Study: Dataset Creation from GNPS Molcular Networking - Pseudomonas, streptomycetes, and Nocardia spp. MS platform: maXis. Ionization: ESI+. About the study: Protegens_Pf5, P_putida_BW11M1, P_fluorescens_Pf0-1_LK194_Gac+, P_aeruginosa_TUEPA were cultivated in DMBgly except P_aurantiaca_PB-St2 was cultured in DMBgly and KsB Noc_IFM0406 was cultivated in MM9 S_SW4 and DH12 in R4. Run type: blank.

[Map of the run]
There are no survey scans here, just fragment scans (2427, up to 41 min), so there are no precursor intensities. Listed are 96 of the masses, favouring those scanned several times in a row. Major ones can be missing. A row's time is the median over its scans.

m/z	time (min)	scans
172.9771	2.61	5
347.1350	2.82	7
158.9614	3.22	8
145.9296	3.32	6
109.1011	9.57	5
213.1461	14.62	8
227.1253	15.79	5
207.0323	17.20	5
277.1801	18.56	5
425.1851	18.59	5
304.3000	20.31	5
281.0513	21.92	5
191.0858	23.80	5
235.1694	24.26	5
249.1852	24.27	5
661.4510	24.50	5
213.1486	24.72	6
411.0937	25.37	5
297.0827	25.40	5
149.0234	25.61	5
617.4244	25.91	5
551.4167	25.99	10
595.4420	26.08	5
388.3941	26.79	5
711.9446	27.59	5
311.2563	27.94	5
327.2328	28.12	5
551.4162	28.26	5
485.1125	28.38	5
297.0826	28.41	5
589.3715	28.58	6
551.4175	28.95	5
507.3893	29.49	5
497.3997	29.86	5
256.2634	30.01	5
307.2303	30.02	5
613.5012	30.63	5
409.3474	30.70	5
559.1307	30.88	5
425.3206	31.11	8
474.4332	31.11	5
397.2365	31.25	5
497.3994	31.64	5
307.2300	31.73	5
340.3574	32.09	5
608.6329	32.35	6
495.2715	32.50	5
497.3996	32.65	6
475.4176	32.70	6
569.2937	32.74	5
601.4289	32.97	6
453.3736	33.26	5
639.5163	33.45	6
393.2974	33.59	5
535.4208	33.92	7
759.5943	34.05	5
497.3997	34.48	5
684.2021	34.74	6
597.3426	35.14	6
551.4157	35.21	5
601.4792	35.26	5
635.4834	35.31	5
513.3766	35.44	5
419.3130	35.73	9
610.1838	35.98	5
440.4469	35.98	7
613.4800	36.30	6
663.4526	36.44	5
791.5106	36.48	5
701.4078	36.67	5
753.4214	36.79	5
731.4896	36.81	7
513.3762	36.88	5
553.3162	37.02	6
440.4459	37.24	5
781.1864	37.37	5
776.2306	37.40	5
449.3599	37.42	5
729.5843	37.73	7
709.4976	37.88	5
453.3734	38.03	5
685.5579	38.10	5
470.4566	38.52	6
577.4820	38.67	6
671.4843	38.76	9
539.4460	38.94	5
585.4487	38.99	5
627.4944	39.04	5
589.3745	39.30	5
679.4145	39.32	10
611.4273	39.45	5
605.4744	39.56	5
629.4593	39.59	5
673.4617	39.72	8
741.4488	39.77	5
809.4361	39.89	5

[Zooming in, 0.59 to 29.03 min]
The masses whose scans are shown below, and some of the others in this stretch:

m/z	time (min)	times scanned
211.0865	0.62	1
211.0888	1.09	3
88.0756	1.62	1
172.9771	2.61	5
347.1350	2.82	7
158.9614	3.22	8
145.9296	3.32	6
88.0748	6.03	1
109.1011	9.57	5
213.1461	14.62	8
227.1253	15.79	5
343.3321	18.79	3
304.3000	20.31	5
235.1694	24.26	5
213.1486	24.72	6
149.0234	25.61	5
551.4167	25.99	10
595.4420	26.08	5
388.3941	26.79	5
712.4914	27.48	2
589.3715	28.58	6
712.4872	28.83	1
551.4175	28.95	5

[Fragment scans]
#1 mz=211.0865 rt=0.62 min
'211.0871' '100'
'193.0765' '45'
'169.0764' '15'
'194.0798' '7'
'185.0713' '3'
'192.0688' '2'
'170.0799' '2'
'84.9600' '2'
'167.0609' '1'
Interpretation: C13H11N2O+; most likely C13H10N2O as [M+H]+. No structure assigned.

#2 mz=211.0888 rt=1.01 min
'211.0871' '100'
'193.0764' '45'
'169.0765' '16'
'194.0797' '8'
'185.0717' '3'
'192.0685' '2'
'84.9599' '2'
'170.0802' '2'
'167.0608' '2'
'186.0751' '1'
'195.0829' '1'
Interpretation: C13H11N2O+; most likely C13H10N2O as [M+H]+. No structure assigned.

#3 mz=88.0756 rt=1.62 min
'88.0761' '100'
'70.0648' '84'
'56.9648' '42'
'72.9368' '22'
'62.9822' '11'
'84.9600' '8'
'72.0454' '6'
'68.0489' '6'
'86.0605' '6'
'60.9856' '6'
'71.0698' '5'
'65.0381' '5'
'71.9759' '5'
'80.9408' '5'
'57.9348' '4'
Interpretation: C4H10NO+; most likely C4H9NO as [M+H]+. No structure assigned.
Chance of each structure for C4H9NO [M+H]+:
Morpholine, C1COCCN1 0.22
2-(1-Aziridinyl)ethanol, OCCN1CC1 0.10
Dimethylacetamide, CC(=O)N(C)C 0.10
1-hydroxypyrrolidine, ON1CCCC1 0.04
other 0.54

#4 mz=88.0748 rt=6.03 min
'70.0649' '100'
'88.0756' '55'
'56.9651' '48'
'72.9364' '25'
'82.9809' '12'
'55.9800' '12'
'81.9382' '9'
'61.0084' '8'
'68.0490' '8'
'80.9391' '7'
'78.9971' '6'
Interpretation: C4H10NO+; most likely C4H9NO as [M+H]+. No structure assigned.

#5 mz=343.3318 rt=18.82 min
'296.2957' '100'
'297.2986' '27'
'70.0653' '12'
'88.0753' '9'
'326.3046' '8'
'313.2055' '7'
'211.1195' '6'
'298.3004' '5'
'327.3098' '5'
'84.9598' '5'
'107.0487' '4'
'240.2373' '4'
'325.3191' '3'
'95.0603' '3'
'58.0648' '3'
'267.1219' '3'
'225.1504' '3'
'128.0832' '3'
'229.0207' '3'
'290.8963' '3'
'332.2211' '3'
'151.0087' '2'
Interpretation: Composition C20H43N2O2+; not identified further.

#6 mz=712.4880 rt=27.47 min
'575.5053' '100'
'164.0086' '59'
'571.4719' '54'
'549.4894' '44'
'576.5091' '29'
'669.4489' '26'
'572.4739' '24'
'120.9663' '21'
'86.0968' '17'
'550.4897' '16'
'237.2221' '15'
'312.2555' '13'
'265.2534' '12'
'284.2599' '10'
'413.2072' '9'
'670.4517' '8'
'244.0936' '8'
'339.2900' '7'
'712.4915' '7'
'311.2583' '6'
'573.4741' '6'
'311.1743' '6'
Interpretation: C37H72NNaO8P+; most likely C37H72NO8P as [M+Na]+. No structure assigned. Class: Glycerophospholipids.

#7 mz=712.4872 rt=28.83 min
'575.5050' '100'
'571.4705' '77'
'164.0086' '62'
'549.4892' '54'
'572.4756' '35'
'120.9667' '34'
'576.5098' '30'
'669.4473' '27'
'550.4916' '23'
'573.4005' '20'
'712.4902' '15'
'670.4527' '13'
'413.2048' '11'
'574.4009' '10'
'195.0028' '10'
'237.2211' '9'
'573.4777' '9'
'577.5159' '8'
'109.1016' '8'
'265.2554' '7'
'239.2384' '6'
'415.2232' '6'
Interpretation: C37H72NNaO8P+; most likely C37H72NO8P as [M+Na]+. No structure assigned.

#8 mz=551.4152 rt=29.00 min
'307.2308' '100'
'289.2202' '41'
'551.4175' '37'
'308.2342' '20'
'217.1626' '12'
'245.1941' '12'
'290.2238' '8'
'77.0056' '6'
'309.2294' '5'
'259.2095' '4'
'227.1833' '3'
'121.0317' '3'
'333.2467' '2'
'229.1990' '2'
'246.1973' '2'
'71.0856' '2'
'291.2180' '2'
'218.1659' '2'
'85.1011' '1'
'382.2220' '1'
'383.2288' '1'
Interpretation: C30H63O4S2+; most likely C30H62O4S2 as [M+H]+. No structure assigned.
Chance of each structure for C30H62O4S2 [M+H]+:
CCCCCCCCCCCCS(=O)CCOCCOCCS(=O)CCCCCCCCCCCC (in silico) 0.19
other 0.81

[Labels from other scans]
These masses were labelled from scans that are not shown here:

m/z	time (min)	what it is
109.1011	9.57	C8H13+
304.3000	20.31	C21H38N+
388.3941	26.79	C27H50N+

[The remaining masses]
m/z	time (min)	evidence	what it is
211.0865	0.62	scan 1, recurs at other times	probably C13H10N2O [M+H]+ (perhaps background, or a peak's tail)
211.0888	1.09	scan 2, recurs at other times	probably C13H10N2O [M+H]+ (perhaps background, or a peak's tail)
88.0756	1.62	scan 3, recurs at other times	probably C4H9NO [M+H]+ (perhaps background, or a peak's tail)
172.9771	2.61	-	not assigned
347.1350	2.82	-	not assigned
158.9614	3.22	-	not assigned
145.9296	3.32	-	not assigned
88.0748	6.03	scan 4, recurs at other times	probably C4H9NO [M+H]+ (perhaps background, or a peak's tail)
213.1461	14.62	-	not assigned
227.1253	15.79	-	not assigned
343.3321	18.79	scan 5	C20H43N2O2+
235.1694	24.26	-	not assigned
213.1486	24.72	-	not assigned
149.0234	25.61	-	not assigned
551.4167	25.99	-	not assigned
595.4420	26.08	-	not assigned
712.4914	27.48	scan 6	probably C37H72NO8P [M+Na]+
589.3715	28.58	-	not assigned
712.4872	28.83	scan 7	probably C37H72NO8P [M+Na]+
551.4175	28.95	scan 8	probably C30H62O4S2 [M+H]+